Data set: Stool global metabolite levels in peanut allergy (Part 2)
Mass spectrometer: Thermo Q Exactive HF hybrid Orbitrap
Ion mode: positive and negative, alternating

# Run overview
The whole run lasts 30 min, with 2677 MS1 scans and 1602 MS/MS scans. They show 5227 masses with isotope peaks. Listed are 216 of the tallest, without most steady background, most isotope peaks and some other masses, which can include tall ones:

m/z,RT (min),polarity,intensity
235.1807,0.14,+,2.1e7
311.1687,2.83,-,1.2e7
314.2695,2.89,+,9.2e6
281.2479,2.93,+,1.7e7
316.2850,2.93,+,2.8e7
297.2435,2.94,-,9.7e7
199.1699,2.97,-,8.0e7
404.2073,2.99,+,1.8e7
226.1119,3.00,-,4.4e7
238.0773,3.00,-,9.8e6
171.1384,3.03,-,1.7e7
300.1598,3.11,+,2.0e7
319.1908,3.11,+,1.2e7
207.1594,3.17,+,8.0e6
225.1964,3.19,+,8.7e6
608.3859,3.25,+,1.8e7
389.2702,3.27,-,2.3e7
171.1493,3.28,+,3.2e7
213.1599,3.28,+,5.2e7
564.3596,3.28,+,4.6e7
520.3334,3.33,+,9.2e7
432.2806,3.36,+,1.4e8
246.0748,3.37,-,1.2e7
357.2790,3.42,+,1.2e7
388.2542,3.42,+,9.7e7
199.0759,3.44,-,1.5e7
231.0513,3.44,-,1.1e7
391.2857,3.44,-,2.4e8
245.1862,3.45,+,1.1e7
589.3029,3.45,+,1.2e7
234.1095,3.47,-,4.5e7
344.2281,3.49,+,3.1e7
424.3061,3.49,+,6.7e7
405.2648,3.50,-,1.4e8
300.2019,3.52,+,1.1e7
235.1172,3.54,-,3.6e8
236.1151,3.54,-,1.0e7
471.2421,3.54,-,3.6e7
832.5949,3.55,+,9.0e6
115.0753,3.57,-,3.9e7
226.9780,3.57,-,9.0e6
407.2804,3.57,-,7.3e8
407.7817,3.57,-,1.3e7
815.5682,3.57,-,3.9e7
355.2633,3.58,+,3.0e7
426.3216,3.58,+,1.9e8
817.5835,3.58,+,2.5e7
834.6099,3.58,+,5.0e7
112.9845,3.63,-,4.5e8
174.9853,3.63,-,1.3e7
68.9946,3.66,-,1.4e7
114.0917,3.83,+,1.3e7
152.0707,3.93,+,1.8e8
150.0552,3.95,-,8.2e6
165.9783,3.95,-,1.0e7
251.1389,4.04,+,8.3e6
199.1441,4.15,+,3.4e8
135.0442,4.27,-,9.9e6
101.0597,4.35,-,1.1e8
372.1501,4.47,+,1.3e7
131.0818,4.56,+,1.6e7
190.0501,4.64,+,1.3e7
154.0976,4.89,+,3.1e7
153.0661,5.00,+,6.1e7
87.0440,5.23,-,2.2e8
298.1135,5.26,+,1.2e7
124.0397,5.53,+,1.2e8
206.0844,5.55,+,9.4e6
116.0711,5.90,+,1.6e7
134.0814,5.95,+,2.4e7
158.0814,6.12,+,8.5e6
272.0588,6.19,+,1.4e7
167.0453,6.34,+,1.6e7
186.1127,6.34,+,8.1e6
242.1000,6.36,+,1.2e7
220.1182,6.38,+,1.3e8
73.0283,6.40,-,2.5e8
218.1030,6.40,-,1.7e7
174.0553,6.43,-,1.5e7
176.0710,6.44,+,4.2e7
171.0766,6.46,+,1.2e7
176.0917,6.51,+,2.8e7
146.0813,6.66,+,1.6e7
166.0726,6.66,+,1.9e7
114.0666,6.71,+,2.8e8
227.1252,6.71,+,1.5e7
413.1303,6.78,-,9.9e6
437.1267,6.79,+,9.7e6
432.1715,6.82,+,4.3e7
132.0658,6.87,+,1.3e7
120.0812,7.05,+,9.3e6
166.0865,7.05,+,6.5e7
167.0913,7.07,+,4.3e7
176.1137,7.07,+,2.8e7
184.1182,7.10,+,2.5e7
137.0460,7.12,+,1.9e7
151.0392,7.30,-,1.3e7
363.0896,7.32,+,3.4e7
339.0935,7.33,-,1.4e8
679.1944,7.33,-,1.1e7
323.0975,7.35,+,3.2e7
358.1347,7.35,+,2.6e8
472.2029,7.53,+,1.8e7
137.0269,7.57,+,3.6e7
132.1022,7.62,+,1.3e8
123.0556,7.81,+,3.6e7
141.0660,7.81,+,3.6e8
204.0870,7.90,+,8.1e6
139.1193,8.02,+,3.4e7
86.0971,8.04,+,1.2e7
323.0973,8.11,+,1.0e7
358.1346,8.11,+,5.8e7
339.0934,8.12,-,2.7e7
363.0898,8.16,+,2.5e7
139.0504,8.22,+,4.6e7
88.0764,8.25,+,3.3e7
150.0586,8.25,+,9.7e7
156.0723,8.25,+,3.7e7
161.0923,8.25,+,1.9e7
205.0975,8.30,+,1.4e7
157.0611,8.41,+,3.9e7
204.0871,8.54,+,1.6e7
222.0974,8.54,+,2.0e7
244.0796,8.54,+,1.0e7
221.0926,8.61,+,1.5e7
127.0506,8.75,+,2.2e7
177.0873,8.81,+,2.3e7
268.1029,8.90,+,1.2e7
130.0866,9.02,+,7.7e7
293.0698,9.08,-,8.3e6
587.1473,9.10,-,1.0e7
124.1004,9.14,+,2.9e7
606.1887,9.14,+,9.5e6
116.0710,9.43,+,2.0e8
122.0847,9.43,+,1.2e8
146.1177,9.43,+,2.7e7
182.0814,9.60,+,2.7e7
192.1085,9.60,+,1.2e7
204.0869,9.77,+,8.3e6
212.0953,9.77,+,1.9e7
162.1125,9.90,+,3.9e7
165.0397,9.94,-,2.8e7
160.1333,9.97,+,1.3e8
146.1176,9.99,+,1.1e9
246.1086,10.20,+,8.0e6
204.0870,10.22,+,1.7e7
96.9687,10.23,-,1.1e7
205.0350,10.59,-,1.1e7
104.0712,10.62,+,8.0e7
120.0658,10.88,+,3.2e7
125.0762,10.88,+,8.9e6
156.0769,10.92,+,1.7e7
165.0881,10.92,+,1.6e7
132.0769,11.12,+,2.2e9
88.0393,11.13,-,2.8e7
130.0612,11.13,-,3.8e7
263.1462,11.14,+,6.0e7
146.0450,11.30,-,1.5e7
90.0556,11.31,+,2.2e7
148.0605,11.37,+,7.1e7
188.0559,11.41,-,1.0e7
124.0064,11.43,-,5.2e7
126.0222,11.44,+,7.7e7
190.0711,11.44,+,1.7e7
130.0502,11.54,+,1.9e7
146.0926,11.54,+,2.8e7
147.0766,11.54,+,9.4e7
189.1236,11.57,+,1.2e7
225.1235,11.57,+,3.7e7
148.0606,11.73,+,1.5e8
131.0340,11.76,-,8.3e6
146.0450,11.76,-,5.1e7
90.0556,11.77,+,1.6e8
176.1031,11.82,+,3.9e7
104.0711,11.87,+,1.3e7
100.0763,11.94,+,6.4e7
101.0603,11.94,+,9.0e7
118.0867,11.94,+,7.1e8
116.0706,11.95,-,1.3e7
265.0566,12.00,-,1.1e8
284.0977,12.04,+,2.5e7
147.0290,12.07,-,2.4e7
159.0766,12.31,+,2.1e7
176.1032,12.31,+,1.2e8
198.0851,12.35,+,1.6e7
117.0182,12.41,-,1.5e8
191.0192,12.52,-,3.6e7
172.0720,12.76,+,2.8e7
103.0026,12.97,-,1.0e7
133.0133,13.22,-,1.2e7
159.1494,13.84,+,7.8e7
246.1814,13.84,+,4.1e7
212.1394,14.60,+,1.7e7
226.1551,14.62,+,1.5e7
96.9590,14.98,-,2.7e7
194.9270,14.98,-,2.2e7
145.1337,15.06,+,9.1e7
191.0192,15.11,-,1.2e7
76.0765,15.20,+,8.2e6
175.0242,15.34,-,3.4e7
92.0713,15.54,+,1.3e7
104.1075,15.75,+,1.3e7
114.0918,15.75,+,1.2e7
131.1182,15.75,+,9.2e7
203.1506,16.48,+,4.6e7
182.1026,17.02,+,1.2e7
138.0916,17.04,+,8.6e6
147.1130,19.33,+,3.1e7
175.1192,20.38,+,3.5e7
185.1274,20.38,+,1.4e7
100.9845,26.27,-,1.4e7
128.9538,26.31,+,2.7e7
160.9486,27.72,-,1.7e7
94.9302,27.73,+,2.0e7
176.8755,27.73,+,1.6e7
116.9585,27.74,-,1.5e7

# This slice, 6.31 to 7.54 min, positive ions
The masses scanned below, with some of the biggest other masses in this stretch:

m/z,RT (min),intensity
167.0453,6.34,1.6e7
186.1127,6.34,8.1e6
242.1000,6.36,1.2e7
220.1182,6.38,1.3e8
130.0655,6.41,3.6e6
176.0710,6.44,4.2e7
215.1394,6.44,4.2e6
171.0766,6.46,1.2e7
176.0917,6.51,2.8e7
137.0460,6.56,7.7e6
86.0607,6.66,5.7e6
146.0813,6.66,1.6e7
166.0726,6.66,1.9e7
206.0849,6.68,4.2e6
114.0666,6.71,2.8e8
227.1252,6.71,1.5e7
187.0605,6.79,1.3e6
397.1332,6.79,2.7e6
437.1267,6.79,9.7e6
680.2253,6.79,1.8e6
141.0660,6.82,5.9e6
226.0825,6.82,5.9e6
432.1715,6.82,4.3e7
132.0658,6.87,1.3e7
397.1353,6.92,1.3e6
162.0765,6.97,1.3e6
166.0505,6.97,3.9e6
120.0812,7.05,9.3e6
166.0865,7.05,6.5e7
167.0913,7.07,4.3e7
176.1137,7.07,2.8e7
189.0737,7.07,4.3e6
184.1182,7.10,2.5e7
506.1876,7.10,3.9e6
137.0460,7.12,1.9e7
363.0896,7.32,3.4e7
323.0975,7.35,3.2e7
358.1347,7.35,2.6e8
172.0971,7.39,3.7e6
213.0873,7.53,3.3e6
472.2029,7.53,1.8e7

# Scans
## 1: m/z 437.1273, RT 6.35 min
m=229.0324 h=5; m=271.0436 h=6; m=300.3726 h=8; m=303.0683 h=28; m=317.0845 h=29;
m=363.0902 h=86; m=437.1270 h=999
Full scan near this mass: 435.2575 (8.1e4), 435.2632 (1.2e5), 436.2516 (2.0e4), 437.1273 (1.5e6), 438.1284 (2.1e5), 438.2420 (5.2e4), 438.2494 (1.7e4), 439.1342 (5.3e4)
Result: Ion C15H26NaO13+, likely [M+Na]+ of C15H26O13; structure open. Confidence 0.73.
Structure candidates for C15H26O13 [M+Na]+, most likely first:
- O=C(CC(O)(CC(=O)OCC(O)CO)C(=O)OCC(O)CO)OCC(O)CO (45%)
- other (55%)
Peak formulas, by exact mass:
- 229.0324 = C7H10NaO7+
- 271.0436 = C9H12NaO8+ (loss of C6H14O5)
- 317.0845 = C11H18NaO9+ (loss of C4H8O4)
- 363.0902 = C12H20NaO11+ (loss of C3H6O2)
- 437.1270 = precursor

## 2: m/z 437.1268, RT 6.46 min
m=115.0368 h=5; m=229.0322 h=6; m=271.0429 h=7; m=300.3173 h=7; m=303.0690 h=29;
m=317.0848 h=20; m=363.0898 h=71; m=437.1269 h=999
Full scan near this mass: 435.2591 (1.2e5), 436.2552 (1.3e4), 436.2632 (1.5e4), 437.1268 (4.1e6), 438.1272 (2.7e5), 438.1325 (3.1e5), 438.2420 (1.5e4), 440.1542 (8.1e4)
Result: Ion C15H26NaO13+, likely [M+Na]+ of C15H26O13; structure open. Confidence 0.73.
Structure candidates for C15H26O13 [M+Na]+, most likely first:
- O=C(CC(O)(CC(=O)OCC(O)CO)C(=O)OCC(O)CO)OCC(O)CO (45%)
- other (55%)
Peak formulas, by exact mass:
- 115.0368 = C3H8NaO3+
- 229.0322 = C7H10NaO7+
- 271.0429 = C9H12NaO8+ (loss of C6H14O5)
- 303.0690 = C10H16NaO9+ (loss of C5H10O4)
- 317.0848 = C11H18NaO9+ (loss of C4H8O4)
- 363.0898 = C12H20NaO11+ (loss of C3H6O2)
- 437.1269 = precursor

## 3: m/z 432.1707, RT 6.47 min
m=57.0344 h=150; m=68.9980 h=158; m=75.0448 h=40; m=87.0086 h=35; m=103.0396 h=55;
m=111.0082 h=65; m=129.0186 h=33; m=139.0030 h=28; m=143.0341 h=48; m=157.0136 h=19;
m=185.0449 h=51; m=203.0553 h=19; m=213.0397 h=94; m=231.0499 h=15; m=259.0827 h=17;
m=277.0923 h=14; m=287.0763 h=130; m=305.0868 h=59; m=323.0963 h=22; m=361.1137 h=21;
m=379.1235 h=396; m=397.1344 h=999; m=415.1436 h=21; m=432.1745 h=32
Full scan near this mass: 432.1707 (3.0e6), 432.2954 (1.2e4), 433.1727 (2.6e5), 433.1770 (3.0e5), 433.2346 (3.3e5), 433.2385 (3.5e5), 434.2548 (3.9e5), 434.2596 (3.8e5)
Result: Comes out with scan 1, and the two masses fit one molecule, C15H26O13, as [M+Na]+ there and [M+NH4]+ here. [M+NH4]+ of C15H26O13; best candidate, uncertain: O=C(CC(O)(CC(=O)OCC(O)CO)C(=O)OCC(O)CO)OCC(O)CO. Confidence 0.68.
Structure candidates for C15H26O13 [M+NH4]+, most likely first:
- O=C(CC(O)(CC(=O)OCC(O)CO)C(=O)OCC(O)CO)OCC(O)CO (68%)
- other (32%)
Peak formulas, by exact mass:
- 57.0344 = C3H5O+
- 68.9980 = C3HO2+
- 103.0396 = C4H7O3+
- 111.0082 = C5H3O3+
- 143.0341 = C6H7O4+
- 185.0449 = C8H9O5+
- 213.0397 = C9H9O6+
- 287.0763 = C12H15O8+
- 305.0868 = C12H17O9+
- 379.1235 = C15H23O11+ (loss of 2 H2O + NH3)
- 397.1344 = C15H25O12+ (loss of H2O + NH3)
- 432.1745 = precursor

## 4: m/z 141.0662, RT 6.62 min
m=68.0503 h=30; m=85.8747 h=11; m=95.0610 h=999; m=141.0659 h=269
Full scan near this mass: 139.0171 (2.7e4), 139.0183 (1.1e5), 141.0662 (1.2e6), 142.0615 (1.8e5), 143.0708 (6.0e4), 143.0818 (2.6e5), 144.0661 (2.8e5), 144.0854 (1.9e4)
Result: Ion C6H9N2O2+, likely [M+H]+ of C6H8N2O2; structure open. Confidence 0.89.
Structure candidates for C6H8N2O2 [M+H]+, most likely first:
- Methylimidazoleacetic acid, Cn1cnc(CC(=O)O)c1 (38%)
- [(1S)-1-(1H-imidazol-5-yl)ethyl] formate, CC(OC=O)c1cnc[nH]1 (4%)
- other (58%)
Peak formulas, by exact mass:
- 95.0610 = C5H7N2+ (loss of CH2O2)
- 141.0659 = precursor

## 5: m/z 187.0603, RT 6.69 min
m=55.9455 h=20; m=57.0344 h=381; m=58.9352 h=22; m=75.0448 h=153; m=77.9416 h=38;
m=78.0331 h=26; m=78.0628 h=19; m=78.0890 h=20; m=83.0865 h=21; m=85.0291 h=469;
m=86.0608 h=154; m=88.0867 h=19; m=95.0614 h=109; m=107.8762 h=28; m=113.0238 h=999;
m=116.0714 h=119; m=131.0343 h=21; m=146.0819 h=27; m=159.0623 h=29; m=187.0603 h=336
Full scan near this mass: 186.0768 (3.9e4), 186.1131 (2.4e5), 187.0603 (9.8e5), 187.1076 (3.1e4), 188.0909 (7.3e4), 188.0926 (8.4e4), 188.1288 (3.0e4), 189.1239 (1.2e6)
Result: Best ion formula, uncertain: C8H11O5+. Confidence 0.83.
Structure candidates for C8H10O5 [M+H]+, most likely first:
- 4-O-[(E)-2-methoxyethenyl] 1-O-methyl (Z)-but-2-enedioate, COC=COC(=O)C=CC(=O)OC (8%)
- 1-O-methyl 4-O-(oxiran-2-ylmethyl) (E)-but-2-enedioate, COC(=O)C=CC(=O)OCC1CO1 (5%)
- other (87%)
Peak formulas, by exact mass:
- 57.0344 = C3H5O+ (loss of C5H6O4)
- 75.0448 = C3H7O2+ (loss of C5H4O3)
- 85.0291 = C4H5O2+ (loss of C4H6O3)
- 113.0238 = C5H5O3+ (loss of C3H6O2)
- 187.0603 = precursor

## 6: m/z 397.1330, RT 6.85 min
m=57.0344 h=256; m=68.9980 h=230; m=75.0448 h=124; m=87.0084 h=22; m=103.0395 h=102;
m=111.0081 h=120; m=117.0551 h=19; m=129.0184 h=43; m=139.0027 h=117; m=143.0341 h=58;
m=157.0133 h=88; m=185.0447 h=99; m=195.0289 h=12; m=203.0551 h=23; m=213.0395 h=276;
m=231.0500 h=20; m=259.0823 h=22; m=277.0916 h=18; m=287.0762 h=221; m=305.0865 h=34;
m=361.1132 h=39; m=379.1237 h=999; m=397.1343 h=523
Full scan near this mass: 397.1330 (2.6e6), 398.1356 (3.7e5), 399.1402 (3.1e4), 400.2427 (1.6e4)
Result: This mass peaks at the same time as that of scan 3, and the two masses fit one molecule, C15H26O13, as [M+NH4]+ there and [M+H-H2O]+ here. Going by this scan only: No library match. Candidate ion formulas, none certain: C15H25O12+, score 0.86. Under C15H25O12+: assigned product ions: 379.1237 C15H23O11+, 287.0762 C12H15O8+, 213.0395 C9H9O6+, 185.0447 C8H9O5+, 157.0133 C6H5O5+, 143.0341 C6H7O4+, 129.0184 C5H5O4+, 111.0081 C5H3O3+, 103.0395 C4H7O3+, 75.0448 C3H7O2+, 68.9980 C3HO2+, 57.0344 C3H5O+. Precursor loses H2O to 379.1237.

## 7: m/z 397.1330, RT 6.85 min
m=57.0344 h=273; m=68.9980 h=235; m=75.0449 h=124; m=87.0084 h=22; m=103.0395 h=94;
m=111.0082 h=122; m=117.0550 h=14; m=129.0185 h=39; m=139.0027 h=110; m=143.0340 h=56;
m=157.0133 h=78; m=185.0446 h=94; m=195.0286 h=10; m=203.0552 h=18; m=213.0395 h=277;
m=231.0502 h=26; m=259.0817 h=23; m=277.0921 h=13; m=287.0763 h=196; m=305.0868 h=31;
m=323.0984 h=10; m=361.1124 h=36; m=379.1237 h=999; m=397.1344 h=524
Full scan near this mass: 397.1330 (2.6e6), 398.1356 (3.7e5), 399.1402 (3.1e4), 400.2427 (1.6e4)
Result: This mass peaks at the same time as that of scan 3, and together they fit one molecule, C15H26O13, as [M+NH4]+ there and [M+H-H2O]+ here. Without that clue: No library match. Candidate ion formulas, none certain: C15H25O12+, score 0.84. Under C15H25O12+: peaks explained: 379.1237 C15H23O11+, 287.0763 C12H15O8+, 213.0395 C9H9O6+, 185.0446 C8H9O5+, 157.0133 C6H5O5+, 143.0340 C6H7O4+, 111.0082 C5H3O3+, 103.0395 C4H7O3+, 75.0449 C3H7O2+, 68.9980 C3HO2+, 57.0344 C3H5O+. Precursor loses H2O to 379.1237.

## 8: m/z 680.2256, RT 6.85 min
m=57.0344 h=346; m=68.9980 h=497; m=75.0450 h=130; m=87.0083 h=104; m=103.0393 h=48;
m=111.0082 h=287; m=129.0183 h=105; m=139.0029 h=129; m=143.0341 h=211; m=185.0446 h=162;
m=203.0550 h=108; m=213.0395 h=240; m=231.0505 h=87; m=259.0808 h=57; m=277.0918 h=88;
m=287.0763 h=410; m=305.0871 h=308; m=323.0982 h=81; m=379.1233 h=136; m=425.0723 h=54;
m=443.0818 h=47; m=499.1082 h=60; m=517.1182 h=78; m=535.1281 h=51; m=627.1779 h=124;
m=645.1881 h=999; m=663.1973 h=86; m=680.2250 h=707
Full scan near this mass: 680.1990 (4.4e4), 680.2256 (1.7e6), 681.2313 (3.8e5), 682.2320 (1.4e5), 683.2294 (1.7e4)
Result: Ion C24H42NO21+, likely [M+NH4]+ of C24H38O21; structure open. Confidence 0.96.
Peak formulas, by exact mass:
- 57.0344 = C3H5O+
- 68.9980 = C3HO2+
- 75.0450 = C3H7O2+
- 87.0083 = C3H3O3+
- 103.0393 = C4H7O3+
- 111.0082 = C5H3O3+
- 129.0183 = C5H5O4+
- 143.0341 = C6H7O4+
- 185.0446 = C8H9O5+
- 203.0550 = C8H11O6+
- 213.0395 = C9H9O6+
- 231.0505 = C9H11O7+
- 277.0918 = C11H17O8+
- 287.0763 = C12H15O8+
- 305.0871 = C12H17O9+
- 323.0982 = C12H19O10+
- 379.1233 = C15H23O11+
- 627.1779 = C24H35O19+ (loss of 2 H2O + NH3)
- 645.1881 = C24H37O20+ (loss of H2O + NH3)
- 663.1973 = C24H39O21+ (loss of NH3)
- 680.2250 = precursor

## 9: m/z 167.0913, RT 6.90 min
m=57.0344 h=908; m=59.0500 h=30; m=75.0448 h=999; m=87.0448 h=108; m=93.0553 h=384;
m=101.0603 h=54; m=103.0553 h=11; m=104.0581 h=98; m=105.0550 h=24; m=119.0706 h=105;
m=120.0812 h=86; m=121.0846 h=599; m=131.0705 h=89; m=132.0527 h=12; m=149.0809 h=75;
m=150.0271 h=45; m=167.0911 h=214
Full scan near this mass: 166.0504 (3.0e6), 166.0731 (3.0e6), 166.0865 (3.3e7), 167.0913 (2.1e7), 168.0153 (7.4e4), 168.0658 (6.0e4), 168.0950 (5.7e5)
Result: [M+H]+ of C6H14O5, probably Diglycerol, OCC(O)COCC(O)CO. Confidence 0.72.
Structure candidates for C6H14O5 [M+H]+, most likely first:
- Diglycerol, OCC(O)COCC(O)CO (72%)
- other (28%)
Peak formulas, by exact mass:
- 57.0344 = C3H5O+
- 75.0448 = C3H7O2+ (loss of C3H8O3)
- 87.0448 = C4H7O2+
- 93.0553 = C3H9O3+ (loss of C3H6O2)
- 101.0603 = C5H9O2+
- 119.0706 = C5H11O3+ (loss of CH4O2)
- 131.0705 = C6H11O3+ (loss of 2 H2O)
- 149.0809 = C6H13O4+ (loss of H2O)
- 167.0911 = precursor

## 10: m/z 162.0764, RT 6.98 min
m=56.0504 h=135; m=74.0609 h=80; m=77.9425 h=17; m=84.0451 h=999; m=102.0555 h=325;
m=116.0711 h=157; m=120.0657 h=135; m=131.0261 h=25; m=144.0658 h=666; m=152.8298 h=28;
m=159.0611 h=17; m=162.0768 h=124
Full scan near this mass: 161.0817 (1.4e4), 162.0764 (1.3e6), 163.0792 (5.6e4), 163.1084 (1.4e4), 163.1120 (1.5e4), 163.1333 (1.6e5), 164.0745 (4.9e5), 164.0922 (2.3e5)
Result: [M+H]+ of C6H11NO4; best candidate, uncertain: methyl glutamate, COC(=O)C(N)CCC(=O)O. Confidence 0.59. Class: Carboxylic acids and derivatives.
Structure candidates for C6H11NO4 [M+H]+, most likely first:
- methyl glutamate, COC(=O)C(N)CCC(=O)O (59%)
- other (41%)
Peak formulas, by exact mass:
- 56.0504 = C3H6N+ (loss of C3H6O4)
- 74.0609 = C3H8NO+ (loss of C3H4O3)
- 84.0451 = C4H6NO+ (loss of C2H6O3)
- 102.0555 = C4H8NO2+ (loss of C2H4O2)
- 116.0711 = C5H10NO2+ (loss of CH2O2)
- 120.0657 = C4H10NO3+ (loss of C2H2O)
- 144.0658 = C6H10NO3+ (loss of H2O)
- 162.0768 = precursor

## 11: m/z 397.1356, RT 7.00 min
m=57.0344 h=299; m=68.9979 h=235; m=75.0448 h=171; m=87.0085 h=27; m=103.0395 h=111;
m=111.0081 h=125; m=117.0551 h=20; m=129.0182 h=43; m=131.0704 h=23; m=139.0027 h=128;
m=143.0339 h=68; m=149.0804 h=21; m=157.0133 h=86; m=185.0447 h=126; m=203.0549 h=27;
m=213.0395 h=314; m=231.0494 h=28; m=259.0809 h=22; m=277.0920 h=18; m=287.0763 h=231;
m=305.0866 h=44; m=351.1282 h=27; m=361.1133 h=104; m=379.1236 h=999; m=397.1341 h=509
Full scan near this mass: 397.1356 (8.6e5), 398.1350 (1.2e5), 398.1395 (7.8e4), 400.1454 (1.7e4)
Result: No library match. Candidate ion formulas, none certain: C15H25O12+, score 0.89. Under C15H25O12+: fragment formulas: 379.1236 C15H23O11+, 361.1133 C15H21O10+, 305.0866 C12H17O9+, 287.0763 C12H15O8+, 213.0395 C9H9O6+, 185.0447 C8H9O5+, 157.0133 C6H5O5+, 143.0339 C6H7O4+, 129.0182 C5H5O4+, 111.0081 C5H3O3+, 103.0395 C4H7O3+, 75.0448 C3H7O2+, 68.9979 C3HO2+, 57.0344 C3H5O+.

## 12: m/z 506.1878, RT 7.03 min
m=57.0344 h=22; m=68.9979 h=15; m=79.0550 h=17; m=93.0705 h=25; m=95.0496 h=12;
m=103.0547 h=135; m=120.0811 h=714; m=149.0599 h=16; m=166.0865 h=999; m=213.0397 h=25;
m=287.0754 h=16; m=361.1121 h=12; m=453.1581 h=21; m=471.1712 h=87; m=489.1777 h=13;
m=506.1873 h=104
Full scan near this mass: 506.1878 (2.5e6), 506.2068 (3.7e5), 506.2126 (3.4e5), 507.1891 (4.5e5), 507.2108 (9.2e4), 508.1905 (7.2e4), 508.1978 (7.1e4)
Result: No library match. No formula scored well. Fragments with one fitting formula: 120.0811 C8H10N+, 103.0547 C8H7+. Possible markers: 120.0811 (phenylalanine immonium).

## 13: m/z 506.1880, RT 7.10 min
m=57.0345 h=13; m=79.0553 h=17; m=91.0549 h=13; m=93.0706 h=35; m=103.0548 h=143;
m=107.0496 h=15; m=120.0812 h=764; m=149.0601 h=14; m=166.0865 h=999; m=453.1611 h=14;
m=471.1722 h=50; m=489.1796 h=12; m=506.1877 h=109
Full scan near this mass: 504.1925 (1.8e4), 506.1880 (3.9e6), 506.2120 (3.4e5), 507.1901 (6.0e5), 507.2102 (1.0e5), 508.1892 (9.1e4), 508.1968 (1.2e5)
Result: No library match. No formula scored well. Fragments with one fitting formula: 120.0812 C8H10N+, 103.0548 C8H7+. Possible markers: 120.0812 (phenylalanine immonium).

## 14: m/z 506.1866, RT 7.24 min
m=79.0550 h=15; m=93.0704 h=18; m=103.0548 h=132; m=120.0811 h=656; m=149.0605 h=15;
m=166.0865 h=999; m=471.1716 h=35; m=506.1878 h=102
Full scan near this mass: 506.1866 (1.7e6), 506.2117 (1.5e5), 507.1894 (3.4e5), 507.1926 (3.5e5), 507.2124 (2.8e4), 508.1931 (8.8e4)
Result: The ion is best explained as C21H32NO13+.
Peak formulas, by exact mass:
- 103.0548 = C8H7+
- 166.0865 = C9H12NO2+
- 506.1878 = precursor

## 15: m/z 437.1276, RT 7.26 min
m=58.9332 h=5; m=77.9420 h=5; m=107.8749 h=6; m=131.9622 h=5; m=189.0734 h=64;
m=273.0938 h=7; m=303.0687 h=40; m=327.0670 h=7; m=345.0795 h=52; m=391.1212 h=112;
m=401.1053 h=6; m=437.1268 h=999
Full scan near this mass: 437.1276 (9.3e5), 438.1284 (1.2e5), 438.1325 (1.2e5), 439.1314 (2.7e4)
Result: This mass peaks at the same time as that of scan 3, and the two masses fit one molecule, C15H26O13, as [M+NH4]+ there and [M+Na]+ here. So this ion is probably C15H26NaO13+.
Peak formulas, by exact mass:
- 189.0734 = C6H14NaO5+
- 303.0687 = C10H16NaO9+ (loss of C5H10O4)
- 345.0795 = C12H18NaO10+ (loss of C3H8O3)
- 391.1212 = C14H24NaO11+ (loss of CH2O2)
- 437.1268 = precursor

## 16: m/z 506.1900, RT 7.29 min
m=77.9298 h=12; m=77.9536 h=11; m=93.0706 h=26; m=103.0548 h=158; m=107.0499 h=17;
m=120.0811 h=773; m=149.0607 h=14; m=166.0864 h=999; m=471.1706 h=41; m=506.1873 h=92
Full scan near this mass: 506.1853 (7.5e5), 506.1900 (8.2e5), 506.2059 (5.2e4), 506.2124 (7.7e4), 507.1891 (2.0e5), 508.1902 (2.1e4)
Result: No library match. Candidate ion formulas, none certain: C25H29N3NaO7+, score 0.25. Fragments with one fitting formula: 120.0811 C8H10N+, 103.0548 C8H7+. Possible markers: 120.0811 (phenylalanine immonium). The spectrum may be mixed.

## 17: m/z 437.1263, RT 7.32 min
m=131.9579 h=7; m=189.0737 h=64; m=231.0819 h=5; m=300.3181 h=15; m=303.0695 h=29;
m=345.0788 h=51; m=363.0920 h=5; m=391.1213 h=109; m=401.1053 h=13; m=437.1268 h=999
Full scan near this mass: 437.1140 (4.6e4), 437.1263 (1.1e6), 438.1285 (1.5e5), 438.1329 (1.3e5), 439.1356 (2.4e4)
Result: This mass peaks at the same time as that of scan 3, and the two masses fit one molecule, C15H26O13, as [M+NH4]+ there and [M+Na]+ here. So this ion is probably C15H26NaO13+.
Peak formulas, by exact mass:
- 189.0737 = C6H14NaO5+
- 303.0695 = C10H16NaO9+ (loss of C5H10O4)
- 391.1213 = C14H24NaO11+ (loss of CH2O2)
- 437.1268 = precursor

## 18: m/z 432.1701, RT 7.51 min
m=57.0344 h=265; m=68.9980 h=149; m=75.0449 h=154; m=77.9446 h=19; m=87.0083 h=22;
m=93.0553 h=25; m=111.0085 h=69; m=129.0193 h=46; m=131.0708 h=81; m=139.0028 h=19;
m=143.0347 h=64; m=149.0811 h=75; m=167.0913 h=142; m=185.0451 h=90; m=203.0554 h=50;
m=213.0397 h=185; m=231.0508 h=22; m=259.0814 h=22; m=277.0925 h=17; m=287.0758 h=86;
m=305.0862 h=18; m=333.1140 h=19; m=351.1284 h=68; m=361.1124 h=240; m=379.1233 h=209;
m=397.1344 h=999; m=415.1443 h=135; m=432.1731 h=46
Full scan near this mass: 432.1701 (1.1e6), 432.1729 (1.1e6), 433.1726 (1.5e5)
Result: This mass peaks at the same time as that of scan 1, and the two masses fit one molecule, C15H26O13, as [M+Na]+ there and [M+NH4]+ here. [M+NH4]+ of C15H26O13; best candidate, uncertain: O=C(CC(O)(CC(=O)OCC(O)CO)C(=O)OCC(O)CO)OCC(O)CO. Confidence 0.66.
Structure candidates for C15H26O13 [M+NH4]+, most likely first:
- O=C(CC(O)(CC(=O)OCC(O)CO)C(=O)OCC(O)CO)OCC(O)CO (66%)
- other (34%)
Peak formulas, by exact mass:
- 57.0344 = C3H5O+
- 68.9980 = C3HO2+
- 75.0449 = C3H7O2+
- 111.0085 = C5H3O3+
- 129.0193 = C5H5O4+
- 131.0708 = C6H11O3+
- 143.0347 = C6H7O4+
- 149.0811 = C6H13O4+
- 167.0913 = C6H15O5+
- 185.0451 = C8H9O5+
- 203.0554 = C8H11O6+
- 213.0397 = C9H9O6+
- 351.1284 = C14H23O10+
- 379.1233 = C15H23O11+ (loss of 2 H2O + NH3)
- 397.1344 = C15H25O12+ (loss of H2O + NH3)
- 415.1443 = C15H27O13+ (loss of NH3)
- 432.1731 = precursor

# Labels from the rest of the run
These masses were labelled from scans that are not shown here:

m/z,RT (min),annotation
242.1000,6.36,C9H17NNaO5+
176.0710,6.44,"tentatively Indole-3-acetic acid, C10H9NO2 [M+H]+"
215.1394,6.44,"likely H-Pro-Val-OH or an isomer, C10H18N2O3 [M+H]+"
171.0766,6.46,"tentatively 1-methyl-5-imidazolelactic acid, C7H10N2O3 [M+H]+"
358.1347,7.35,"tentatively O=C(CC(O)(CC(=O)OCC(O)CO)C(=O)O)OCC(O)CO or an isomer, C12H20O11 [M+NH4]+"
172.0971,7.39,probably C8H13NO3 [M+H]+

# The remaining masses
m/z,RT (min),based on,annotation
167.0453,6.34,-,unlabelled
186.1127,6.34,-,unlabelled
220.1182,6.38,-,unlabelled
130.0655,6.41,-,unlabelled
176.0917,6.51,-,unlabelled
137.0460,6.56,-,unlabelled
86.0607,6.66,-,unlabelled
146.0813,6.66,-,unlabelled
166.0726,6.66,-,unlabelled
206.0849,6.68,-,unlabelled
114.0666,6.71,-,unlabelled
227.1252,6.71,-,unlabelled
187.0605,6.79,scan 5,tentatively C8H11O5+
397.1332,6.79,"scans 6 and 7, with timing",probably [M+H-H2O]+ of the molecule that gives 432.1715 (C15H26O13)
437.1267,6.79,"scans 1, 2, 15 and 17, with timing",probably [M+Na]+ of the molecule that gives 432.1715 (C15H26O13)
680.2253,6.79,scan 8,probably C24H38O21 [M+NH4]+
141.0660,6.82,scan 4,probably C6H8N2O2 [M+H]+
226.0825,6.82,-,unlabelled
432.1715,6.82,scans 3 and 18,"tentatively O=C(CC(O)(CC(=O)OCC(O)CO)C(=O)OCC(O)CO)OCC(O)CO, C15H26O13 [M+NH4]+"
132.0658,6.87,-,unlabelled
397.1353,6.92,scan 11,unlabelled
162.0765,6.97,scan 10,"tentatively methyl glutamate, C6H11NO4 [M+H]+"
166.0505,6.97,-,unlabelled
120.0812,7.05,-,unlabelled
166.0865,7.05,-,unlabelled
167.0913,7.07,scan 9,"likely Diglycerol, C6H14O5 [M+H]+"
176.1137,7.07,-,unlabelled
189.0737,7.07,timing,probably [M+Na]+ of the molecule that gives 167.0913 (likely Diglycerol)
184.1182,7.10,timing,probably [M+NH4]+ of the molecule that gives 167.0913 (likely Diglycerol)
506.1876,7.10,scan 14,C21H32NO13+
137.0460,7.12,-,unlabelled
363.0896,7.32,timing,probably [M+Na]+ of the molecule that gives 358.1347 (tentatively O=C(CC(O)(CC(=O)OCC(O)CO)C(=O)O)OCC(O)CO or an isomer)
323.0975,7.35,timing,probably [M+H-H2O]+ of the molecule that gives 358.1347 (tentatively O=C(CC(O)(CC(=O)OCC(O)CO)C(=O)O)OCC(O)CO or an isomer)
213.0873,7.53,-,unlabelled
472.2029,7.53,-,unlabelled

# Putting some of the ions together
- At 6.82 min, 3 masses probably come from one molecule, tentatively O=C(CC(O)(CC(=O)OCC(O)CO)C(=O)OCC(O)CO)OCC(O)CO (C15H26O13): 432.1715 [M+NH4]+, 437.1267 [M+Na]+ and 397.1332 [M+H-H2O]+.
- At 7.07 min, 3 masses probably come from one molecule, likely Diglycerol (C6H14O5): 167.0913 [M+H]+, 189.0737 [M+Na]+ and 184.1182 [M+NH4]+.
- At 7.35 min, 3 masses probably come from one molecule, tentatively O=C(CC(O)(CC(=O)OCC(O)CO)C(=O)O)OCC(O)CO or an isomer (C12H20O11): 358.1347 [M+NH4]+, 363.0896 [M+Na]+ and 323.0975 [M+H-H2O]+.